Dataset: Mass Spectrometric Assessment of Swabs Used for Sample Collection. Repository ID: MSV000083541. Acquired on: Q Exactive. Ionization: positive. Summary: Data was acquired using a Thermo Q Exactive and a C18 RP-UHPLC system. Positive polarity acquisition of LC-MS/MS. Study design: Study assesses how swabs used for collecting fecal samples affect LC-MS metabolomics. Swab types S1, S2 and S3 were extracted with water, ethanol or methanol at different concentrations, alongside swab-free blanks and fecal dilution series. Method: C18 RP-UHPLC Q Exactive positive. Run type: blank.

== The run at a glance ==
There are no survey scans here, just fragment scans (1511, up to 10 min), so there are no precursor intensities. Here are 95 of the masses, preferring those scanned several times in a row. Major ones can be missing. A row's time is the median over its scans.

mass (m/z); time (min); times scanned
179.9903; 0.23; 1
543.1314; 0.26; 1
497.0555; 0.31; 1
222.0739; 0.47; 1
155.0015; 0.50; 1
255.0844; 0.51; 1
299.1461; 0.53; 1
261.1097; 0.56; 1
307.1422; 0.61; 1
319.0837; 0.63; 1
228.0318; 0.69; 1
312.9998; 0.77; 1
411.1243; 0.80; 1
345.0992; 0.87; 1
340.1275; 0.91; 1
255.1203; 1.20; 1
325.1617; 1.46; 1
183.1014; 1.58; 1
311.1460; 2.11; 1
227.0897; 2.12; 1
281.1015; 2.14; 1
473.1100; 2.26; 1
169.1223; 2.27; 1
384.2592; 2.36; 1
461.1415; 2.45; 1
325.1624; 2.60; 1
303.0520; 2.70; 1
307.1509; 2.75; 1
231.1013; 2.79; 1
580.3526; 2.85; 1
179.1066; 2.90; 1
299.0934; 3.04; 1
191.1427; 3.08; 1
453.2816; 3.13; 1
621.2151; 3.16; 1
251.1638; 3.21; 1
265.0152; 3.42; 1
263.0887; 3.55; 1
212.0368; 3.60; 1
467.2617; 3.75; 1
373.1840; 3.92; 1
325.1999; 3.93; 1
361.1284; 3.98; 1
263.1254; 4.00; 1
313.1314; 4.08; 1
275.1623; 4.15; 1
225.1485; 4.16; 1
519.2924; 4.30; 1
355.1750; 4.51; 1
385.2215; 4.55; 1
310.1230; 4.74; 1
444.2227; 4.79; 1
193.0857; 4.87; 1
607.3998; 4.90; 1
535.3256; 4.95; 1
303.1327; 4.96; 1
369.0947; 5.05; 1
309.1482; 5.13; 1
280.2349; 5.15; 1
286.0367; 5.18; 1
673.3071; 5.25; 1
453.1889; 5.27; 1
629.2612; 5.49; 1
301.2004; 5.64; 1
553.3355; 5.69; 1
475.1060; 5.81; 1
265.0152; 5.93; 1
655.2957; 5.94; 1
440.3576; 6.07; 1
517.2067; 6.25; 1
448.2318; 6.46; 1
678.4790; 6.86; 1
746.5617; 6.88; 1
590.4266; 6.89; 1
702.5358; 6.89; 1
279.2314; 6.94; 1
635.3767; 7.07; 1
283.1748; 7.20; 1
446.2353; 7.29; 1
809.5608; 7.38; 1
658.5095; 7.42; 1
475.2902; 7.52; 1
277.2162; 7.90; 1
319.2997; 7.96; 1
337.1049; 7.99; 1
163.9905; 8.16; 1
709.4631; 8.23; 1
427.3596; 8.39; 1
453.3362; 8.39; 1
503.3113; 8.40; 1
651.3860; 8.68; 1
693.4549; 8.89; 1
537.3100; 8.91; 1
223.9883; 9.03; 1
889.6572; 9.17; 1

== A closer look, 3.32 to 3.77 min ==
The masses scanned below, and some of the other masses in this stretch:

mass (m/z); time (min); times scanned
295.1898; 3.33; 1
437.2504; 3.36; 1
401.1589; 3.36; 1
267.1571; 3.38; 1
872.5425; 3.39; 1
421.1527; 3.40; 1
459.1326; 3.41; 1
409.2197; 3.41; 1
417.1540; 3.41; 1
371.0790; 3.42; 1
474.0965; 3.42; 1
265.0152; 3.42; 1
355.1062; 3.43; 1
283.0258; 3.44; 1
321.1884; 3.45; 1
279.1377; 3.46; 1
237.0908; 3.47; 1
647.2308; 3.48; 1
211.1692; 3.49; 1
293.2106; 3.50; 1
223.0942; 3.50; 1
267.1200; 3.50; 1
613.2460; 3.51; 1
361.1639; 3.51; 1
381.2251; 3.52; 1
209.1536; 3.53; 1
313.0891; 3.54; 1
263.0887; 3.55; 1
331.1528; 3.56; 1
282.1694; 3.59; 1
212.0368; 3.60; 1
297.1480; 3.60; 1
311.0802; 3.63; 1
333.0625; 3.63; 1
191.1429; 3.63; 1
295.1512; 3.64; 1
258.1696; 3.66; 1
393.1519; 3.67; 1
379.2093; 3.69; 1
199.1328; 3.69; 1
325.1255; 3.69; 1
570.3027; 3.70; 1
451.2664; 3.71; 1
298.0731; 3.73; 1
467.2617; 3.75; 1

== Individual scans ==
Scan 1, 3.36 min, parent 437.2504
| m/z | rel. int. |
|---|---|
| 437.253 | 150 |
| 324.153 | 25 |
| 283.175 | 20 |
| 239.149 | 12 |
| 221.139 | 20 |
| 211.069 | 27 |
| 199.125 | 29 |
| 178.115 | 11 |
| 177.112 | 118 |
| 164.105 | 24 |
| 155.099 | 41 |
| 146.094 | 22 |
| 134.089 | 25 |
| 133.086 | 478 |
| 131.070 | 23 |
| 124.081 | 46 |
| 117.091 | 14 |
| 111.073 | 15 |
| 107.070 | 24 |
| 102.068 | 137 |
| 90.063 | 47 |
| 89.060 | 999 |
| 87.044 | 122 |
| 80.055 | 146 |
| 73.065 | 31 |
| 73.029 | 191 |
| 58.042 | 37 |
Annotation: Fragments with one fitting formula: 133.086 C6H13O3+, 89.060 C4H9O2+, 87.044 C4H7O2+, 73.029 C3H5O2+. Often a marker: 133.086 (polyethylene glycol unit), 89.060 (polyethylene glycol unit); isomers are possible. No formula scored well. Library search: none.

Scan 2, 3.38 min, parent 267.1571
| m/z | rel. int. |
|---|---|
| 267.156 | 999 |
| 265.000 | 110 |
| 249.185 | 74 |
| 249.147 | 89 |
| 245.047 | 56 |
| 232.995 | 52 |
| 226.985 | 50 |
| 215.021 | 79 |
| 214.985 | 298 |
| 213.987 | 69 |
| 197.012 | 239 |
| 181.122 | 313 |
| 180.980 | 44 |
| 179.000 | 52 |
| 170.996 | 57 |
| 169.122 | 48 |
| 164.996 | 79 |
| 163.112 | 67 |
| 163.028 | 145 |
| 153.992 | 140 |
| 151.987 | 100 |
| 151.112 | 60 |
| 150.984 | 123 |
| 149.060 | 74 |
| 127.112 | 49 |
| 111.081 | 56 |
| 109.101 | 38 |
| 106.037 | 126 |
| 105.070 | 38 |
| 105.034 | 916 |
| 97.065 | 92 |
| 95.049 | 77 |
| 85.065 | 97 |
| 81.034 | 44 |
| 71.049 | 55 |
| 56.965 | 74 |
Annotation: Best ion formula, uncertain: C13H24NaO4+. May be an in-source fragment. (p = 0.51).
Peaks: 71.049 C4H7O+; 81.034 C5H5O+; 85.065 C5H9O+; 95.049 C6H7O+; 97.065 C6H9O+; 105.034 C7H5O+; 105.070 C8H9+; 109.101 C8H13+; 111.081 C7H11O+; 127.112 C8H15O+; 151.112 C10H15O+; 163.112 C11H15O+; 169.122 C10H17O2+; 181.122 C11H17O2+; 249.147 C13H22NaO3+; 267.156 C13H24NaO4+ (precursor)

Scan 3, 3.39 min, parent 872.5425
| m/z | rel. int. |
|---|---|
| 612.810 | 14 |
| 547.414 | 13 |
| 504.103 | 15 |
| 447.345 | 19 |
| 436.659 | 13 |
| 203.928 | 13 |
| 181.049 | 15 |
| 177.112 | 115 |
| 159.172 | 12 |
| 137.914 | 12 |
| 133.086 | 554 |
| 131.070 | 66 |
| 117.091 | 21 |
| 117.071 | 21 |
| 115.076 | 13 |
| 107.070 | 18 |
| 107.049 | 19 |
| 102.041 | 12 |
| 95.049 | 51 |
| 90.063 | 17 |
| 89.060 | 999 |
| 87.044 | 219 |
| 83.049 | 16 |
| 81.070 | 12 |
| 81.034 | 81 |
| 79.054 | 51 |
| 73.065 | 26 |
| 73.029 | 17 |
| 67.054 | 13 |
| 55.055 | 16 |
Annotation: [M+NH4]+ of C38H78O20, probably OCCOCCOCCOCCOCCOCCOCCOCCOCCOCCOCCOCCOCCOCCOCCOCCOCCOCCOCCO. (p = 0.72). Class: Organooxygen compounds.
Structure candidates for C38H78O20 [M+NH4]+, most likely first: OCCOCCOCCOCCOCCOCCOCCOCCOCCOCCOCCOCCOCCOCCOCCOCCOCCOCCOCCO, p=0.72; not listed, p=0.28
Peaks: 79.054 C6H7+; 81.034 C5H5O+; 87.044 C4H7O2+; 89.060 C4H9O2+ from *CCOCCO; 95.049 C6H7O+; 131.070 C6H11O3+; 133.086 C6H13O3+ from *CCOCCOCCO; 177.112 C8H17O4+ from *CCOCCOCCOCCO

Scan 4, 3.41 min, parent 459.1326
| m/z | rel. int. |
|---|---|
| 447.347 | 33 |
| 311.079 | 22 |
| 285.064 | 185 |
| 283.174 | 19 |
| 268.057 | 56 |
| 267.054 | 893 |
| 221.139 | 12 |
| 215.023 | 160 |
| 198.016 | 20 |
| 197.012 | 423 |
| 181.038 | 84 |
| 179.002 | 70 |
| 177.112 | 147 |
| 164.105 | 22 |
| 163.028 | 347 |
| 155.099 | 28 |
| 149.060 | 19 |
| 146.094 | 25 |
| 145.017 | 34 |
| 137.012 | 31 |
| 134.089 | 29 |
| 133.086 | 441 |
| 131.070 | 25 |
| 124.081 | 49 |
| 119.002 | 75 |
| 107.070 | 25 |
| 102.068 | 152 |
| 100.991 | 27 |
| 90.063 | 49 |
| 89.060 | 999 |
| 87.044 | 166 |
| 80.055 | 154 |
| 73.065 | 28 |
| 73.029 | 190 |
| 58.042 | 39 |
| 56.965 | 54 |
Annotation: Fragments with one fitting formula: 133.086 C6H13O3+, 89.060 C4H9O2+, 87.044 C4H7O2+, 73.029 C3H5O2+. Often a marker: 133.086 (polyethylene glycol unit), 89.060 (polyethylene glycol unit); isomers are possible. Tentative formulas, best first: C21H23N4O6S+, score 0.29. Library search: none.

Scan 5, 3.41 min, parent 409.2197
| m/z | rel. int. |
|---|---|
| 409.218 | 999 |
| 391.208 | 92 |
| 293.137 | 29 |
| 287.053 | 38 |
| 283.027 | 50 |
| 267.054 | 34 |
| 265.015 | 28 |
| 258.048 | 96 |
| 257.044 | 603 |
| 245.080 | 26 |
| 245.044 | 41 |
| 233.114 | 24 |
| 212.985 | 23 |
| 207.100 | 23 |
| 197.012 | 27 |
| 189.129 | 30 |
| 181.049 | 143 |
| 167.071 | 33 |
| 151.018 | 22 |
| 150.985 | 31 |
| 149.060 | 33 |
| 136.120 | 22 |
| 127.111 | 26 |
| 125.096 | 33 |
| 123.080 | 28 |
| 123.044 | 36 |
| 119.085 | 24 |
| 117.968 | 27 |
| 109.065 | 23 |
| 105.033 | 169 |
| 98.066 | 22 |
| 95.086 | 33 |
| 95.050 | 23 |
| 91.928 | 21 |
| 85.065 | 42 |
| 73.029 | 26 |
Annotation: Best ion formula, uncertain: C20H34NaO7+. A better scan would help confirm this.

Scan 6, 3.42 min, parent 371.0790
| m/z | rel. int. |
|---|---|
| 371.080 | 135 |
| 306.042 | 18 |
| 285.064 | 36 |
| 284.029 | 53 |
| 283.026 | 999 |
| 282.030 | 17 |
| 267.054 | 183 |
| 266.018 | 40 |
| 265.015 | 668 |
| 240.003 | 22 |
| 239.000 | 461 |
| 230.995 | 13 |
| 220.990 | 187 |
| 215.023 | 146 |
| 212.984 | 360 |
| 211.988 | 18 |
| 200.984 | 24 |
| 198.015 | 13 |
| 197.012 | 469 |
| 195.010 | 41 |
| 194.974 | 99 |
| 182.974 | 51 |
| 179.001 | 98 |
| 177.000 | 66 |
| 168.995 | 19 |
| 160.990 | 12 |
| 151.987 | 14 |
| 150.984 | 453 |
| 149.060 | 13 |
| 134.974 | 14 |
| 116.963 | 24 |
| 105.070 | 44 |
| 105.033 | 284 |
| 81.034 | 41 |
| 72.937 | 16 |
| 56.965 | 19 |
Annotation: Tentative formulas, best first: C16H19O8S+, score 0.56. If C16H19O8S+: fragments: 283.026 C12H11O6S+, 267.054 C9H15O7S+, 265.015 C12H9O5S+, 239.000 C10H7O5S+, 215.023 C5H11O7S+, 212.984 C8H5O5S+, 197.012 C5H9O6S+, 195.010 C9H7O3S+, 179.001 C5H7O5S+, 177.000 C9H5O2S+, 105.070 C8H9+, 105.033 C7H5O+, 81.034 C5H5O+. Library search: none.

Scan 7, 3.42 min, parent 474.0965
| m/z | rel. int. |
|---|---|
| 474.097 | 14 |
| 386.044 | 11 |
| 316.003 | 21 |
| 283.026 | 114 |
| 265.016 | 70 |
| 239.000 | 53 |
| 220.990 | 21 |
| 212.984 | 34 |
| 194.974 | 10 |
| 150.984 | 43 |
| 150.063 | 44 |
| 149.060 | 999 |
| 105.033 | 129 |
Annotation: Tentative formulas, best first: C21H20N3O8S+, score 0.18. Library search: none.

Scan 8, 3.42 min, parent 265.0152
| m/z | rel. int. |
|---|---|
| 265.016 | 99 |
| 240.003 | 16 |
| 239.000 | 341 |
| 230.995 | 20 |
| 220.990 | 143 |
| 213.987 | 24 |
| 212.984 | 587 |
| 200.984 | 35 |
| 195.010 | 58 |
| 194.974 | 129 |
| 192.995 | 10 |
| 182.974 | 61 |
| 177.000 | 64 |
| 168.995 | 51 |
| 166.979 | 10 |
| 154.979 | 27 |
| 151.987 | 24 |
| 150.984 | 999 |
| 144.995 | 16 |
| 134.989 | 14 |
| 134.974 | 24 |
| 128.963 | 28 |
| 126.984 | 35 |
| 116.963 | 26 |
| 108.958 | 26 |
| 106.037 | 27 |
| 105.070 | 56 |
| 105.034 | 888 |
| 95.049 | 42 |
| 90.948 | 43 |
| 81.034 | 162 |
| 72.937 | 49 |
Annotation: Reads as iron adduct ion (FeC11H13O4+). (p = 0.84)

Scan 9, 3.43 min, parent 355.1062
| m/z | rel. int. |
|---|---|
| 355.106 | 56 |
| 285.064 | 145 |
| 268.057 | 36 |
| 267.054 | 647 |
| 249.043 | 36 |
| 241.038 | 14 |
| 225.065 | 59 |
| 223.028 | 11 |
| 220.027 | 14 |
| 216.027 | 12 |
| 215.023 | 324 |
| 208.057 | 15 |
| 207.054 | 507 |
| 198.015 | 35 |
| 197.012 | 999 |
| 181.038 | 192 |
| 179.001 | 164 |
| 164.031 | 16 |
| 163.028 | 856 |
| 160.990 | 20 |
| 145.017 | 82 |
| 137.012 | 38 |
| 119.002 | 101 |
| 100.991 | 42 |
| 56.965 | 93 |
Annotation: Likely metal adduct ion. (p = 0.88)

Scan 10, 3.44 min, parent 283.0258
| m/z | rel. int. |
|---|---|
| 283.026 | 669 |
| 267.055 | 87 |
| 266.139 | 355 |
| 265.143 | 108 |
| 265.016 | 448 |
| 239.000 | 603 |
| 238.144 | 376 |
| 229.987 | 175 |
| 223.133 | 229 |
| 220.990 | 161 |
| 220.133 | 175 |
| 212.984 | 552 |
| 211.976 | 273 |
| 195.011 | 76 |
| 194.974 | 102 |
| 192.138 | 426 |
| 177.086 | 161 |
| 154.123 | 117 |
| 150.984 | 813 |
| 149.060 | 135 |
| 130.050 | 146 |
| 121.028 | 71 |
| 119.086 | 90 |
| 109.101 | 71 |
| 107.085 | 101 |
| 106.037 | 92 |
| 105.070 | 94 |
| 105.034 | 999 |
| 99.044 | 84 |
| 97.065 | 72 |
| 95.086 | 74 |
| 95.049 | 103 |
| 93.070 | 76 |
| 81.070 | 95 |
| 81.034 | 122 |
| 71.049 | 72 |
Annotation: Neutral losses: H2O to 265.016, C5H8O4 to 150.984. Fragments with one fitting formula: 105.070 C8H9+, 99.044 C5H7O2+, 97.065 C6H9O+, 93.070 C7H9+, 81.070 C6H9+, 81.034 C5H5O+, 71.049 C4H7O+. No formula scored well. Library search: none.

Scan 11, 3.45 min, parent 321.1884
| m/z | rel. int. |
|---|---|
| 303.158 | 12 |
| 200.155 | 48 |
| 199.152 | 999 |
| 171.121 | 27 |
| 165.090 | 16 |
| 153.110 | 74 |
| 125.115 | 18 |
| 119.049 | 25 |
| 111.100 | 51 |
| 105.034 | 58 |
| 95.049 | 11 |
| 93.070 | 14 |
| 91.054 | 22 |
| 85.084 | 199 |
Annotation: Tentative formulas, best first: C19H29O2S+, score 0.45. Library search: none.

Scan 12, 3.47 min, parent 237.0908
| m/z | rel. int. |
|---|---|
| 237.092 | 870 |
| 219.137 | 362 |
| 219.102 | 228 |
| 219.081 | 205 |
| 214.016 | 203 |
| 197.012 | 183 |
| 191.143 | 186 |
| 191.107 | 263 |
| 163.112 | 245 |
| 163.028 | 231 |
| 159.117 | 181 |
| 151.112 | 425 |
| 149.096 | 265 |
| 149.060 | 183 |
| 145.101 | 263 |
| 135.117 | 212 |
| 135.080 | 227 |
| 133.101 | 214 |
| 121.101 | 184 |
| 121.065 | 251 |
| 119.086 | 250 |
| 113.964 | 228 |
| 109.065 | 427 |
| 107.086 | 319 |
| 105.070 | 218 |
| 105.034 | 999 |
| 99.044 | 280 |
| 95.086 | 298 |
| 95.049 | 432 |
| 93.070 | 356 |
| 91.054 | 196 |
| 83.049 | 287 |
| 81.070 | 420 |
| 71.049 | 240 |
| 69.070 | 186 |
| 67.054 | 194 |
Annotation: Best ion formula, uncertain: C16H13O2+.

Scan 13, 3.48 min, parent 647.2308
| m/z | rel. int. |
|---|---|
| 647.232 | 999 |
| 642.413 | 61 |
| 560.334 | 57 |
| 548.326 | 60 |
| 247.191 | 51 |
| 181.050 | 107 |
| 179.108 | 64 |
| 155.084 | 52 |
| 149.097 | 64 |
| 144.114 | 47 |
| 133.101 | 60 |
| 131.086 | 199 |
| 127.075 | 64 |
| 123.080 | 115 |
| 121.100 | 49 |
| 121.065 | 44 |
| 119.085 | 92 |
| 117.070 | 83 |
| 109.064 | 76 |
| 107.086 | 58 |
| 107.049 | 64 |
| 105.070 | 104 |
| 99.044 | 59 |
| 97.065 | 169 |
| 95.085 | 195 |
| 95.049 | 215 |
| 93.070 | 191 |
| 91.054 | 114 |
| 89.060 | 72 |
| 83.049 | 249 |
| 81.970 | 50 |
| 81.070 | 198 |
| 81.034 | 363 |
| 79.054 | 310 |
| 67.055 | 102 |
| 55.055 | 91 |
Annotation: Fragments with one fitting formula: 149.097 C10H13O+, 133.101 C10H13+, 131.086 C10H11+, 121.100 C9H13+, 121.065 C8H9O+, 119.085 C9H11+, 117.070 C9H9+, 107.086 C8H11+, 107.049 C7H7O+, 105.070 C8H9+, 97.065 C6H9O+, 95.085 C7H11+, 95.049 C6H7O+, 93.070 C7H9+, 91.054 C7H7+, 89.060 C4H9O2+, 83.049 C5H7O+, 81.070 C6H9+, 81.034 C5H5O+, 79.054 C6H7+, 67.055 C5H7+, 55.055 C4H7+. Often a marker: 91.054 (benzyl or tropylium), 89.060 (polyethylene glycol unit); isomers are possible. Tentative formulas, best first: C32H39O14+, score 0.42; C30H40NaO14+, score 0.13. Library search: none.

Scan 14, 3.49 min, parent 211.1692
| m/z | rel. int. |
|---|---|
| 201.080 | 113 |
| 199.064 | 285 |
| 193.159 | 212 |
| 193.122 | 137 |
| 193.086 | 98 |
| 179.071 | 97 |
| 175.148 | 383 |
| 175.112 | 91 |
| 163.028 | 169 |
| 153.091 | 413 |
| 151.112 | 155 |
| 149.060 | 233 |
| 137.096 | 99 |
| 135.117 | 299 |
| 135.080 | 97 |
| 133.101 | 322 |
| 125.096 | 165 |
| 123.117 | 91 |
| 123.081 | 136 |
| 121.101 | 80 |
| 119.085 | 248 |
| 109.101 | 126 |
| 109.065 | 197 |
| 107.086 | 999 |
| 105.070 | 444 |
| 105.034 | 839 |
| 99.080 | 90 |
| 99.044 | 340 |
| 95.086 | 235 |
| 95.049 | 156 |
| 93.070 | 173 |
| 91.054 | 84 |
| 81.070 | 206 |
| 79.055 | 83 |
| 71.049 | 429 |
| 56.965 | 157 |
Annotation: Likely formula C13H22O2 ([M+H]+, ion C13H23O2+). (p = 0.88).
Peaks: 71.049 C4H7O+; 79.055 C6H7+; 81.070 C6H9+; 91.054 C7H7+; 93.070 C7H9+; 95.049 C6H7O+; 95.086 C7H11+; 99.044 C5H7O2+; 99.080 C6H11O+; 105.070 C8H9+; 107.086 C8H11+; 109.065 C7H9O+; 109.101 C8H13+; 121.101 C9H13+; 123.081 C8H11O+; 123.117 C9H15+; 125.096 C8H13O+; 133.101 C10H13+; 135.117 C10H15+; 137.096 C9H13O+; 151.112 C10H15O+; 153.091 C9H13O2+; 175.148 C13H19+; 193.159 C13H21O+

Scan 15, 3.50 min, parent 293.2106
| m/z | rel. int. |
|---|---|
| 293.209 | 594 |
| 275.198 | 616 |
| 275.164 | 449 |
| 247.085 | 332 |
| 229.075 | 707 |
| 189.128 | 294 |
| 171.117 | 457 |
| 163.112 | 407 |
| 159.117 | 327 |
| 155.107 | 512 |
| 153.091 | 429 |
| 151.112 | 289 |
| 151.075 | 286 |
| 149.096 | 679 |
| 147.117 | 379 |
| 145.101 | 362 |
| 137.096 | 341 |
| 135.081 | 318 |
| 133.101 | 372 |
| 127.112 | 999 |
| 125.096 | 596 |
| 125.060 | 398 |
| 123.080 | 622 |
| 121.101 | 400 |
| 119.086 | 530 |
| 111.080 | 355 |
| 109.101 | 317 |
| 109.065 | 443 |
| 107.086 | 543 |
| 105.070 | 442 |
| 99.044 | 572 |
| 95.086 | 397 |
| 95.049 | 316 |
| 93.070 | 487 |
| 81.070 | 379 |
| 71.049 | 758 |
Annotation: Likely formula C18H28O3 ([M+H]+, ion C18H29O3+). (p = 0.86).
Peaks: 71.049 C4H7O+; 81.070 C6H9+; 93.070 C7H9+; 95.049 C6H7O+; 95.086 C7H11+; 99.044 C5H7O2+; 105.070 C8H9+; 107.086 C8H11+; 109.065 C7H9O+; 109.101 C8H13+; 111.080 C7H11O+; 119.086 C9H11+; 121.101 C9H13+; 123.080 C8H11O+; 125.060 C7H9O2+; 125.096 C8H13O+; 127.112 C8H15O+; 133.101 C10H13+; 135.081 C9H11O+; 137.096 C9H13O+; 145.101 C11H13+; 147.117 C11H15+; 149.096 C10H13O+; 151.075 C9H11O2+; 151.112 C10H15O+; 153.091 C9H13O2+; 155.107 C9H15O2+; 159.117 C12H15+; 163.112 C11H15O+; 189.128 C13H17O+; 293.209 C18H29O3+ (precursor)

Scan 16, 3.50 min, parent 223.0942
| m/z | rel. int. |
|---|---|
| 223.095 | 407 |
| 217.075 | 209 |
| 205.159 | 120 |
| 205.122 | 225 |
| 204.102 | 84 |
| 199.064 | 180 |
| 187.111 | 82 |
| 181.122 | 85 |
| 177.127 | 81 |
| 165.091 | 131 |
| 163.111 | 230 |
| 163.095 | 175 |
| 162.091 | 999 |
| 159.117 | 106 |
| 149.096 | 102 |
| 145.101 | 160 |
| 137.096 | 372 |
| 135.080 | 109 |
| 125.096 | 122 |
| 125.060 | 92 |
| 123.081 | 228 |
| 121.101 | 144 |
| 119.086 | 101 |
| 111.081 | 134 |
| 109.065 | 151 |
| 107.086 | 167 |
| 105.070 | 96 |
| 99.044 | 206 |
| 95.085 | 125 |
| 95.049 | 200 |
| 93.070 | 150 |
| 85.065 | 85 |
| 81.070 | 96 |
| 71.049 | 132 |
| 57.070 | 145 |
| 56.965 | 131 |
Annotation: Best ion formula, uncertain: C10H16NaO4+. This spectrum alone may not be enough to confirm it. (p = 0.68).
Peaks: 57.070 C4H9+; 71.049 C4H7O+; 81.070 C6H9+; 85.065 C5H9O+; 93.070 C7H9+; 95.049 C6H7O+; 95.085 C7H11+; 99.044 C5H7O2+; 105.070 C8H9+; 107.086 C8H11+; 109.065 C7H9O+; 111.081 C7H11O+; 119.086 C9H11+; 121.101 C9H13+; 123.081 C8H11O+; 125.060 C7H9O2+; 125.096 C8H13O+; 135.080 C9H11O+; 137.096 C9H13O+; 149.096 C10H13O+; 165.091 C10H13O2+; 223.095 C10H16NaO4+ (precursor)

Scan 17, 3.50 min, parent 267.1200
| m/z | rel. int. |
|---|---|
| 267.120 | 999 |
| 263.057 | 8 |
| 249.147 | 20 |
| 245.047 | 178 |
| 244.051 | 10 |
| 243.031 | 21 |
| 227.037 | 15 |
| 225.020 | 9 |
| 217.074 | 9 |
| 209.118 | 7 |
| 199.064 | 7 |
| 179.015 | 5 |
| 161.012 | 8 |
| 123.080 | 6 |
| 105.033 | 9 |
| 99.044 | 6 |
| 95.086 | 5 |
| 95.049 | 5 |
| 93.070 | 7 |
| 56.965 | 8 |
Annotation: Best ion formula, uncertain: C12H20NaO5+. A better scan would help confirm this.

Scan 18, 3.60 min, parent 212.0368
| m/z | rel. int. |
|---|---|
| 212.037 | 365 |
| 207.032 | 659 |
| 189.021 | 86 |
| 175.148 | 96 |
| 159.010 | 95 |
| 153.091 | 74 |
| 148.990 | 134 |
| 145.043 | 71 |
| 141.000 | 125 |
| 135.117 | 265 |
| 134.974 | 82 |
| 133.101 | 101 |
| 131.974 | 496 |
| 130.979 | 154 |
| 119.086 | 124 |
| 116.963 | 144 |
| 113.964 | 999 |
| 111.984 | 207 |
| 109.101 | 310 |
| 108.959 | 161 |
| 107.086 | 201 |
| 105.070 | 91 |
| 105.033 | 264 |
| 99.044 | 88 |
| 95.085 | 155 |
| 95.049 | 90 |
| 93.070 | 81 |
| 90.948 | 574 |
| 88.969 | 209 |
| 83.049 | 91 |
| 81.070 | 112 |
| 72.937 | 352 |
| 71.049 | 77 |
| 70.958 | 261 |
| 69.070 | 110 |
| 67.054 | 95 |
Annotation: Reads as iron adduct ion (FeC8H14NO2+). (p = 0.90)

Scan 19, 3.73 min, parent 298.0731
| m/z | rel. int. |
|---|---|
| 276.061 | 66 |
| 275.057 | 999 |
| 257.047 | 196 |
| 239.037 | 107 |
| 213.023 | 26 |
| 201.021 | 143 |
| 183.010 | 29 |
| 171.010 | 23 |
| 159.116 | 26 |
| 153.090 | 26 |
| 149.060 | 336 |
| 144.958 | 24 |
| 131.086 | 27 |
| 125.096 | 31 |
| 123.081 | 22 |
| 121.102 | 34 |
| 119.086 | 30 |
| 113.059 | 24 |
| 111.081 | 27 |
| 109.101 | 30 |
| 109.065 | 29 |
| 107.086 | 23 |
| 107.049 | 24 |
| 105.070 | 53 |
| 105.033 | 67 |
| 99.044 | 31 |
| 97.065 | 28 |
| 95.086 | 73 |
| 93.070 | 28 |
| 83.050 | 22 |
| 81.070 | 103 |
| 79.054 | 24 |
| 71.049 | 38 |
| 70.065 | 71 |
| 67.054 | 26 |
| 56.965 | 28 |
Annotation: Fragments with one fitting formula: 105.070 C8H9+, 95.086 C7H11+, 81.070 C6H9+, 70.065 C4H8N+. No formula scored well. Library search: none.

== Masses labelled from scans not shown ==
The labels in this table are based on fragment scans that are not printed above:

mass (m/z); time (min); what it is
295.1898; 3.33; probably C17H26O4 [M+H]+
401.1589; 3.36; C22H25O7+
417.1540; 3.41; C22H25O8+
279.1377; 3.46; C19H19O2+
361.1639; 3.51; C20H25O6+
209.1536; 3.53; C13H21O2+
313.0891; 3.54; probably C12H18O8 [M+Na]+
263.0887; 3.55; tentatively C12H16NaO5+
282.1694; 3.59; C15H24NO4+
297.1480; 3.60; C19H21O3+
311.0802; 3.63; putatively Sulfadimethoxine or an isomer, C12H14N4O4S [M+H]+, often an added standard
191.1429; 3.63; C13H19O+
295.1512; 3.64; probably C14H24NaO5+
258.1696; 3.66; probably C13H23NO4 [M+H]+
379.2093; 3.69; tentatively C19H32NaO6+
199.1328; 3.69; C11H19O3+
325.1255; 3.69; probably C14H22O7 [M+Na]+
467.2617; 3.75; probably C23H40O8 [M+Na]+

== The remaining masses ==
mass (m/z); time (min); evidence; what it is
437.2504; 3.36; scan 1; unknown
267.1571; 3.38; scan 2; tentatively C13H24NaO4+
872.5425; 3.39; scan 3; likely OCCOCCOCCOCCOCCOCCOCCOCCOCCOCCOCCOCCOCCOCCOCCOCCOCCOCCOCCO, C38H78O20 [M+NH4]+, usually a lab contaminant
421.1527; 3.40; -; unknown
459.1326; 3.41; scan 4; unknown
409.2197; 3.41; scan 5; tentatively C20H34NaO7+
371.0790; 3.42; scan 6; unknown
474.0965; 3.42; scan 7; unknown
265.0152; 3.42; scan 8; probably an iron adduct ion
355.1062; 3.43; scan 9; probably a metal adduct ion
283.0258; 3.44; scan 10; unknown
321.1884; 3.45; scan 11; unknown
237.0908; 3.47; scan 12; tentatively C16H13O2+
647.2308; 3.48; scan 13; unknown
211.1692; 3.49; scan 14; probably C13H22O2 [M+H]+
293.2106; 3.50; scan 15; probably C18H28O3 [M+H]+
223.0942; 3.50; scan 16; tentatively C10H16NaO4+
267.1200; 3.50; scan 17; tentatively C12H20NaO5+
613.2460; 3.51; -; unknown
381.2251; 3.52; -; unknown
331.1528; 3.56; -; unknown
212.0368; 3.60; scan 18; probably an iron adduct ion
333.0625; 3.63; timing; probably [M+Na]+ of the molecule that gives 311.0802 (putatively Sulfadimethoxine or an isomer), often an added standard
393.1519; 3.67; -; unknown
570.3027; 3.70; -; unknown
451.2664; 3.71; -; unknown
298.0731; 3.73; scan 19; unknown

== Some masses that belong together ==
- At 3.63 min, 2 masses probably come from one molecule, putatively Sulfadimethoxine or an isomer (C12H14N4O4S), often an added standard: 311.0802 [M+H]+ and 333.0625 [M+Na]+.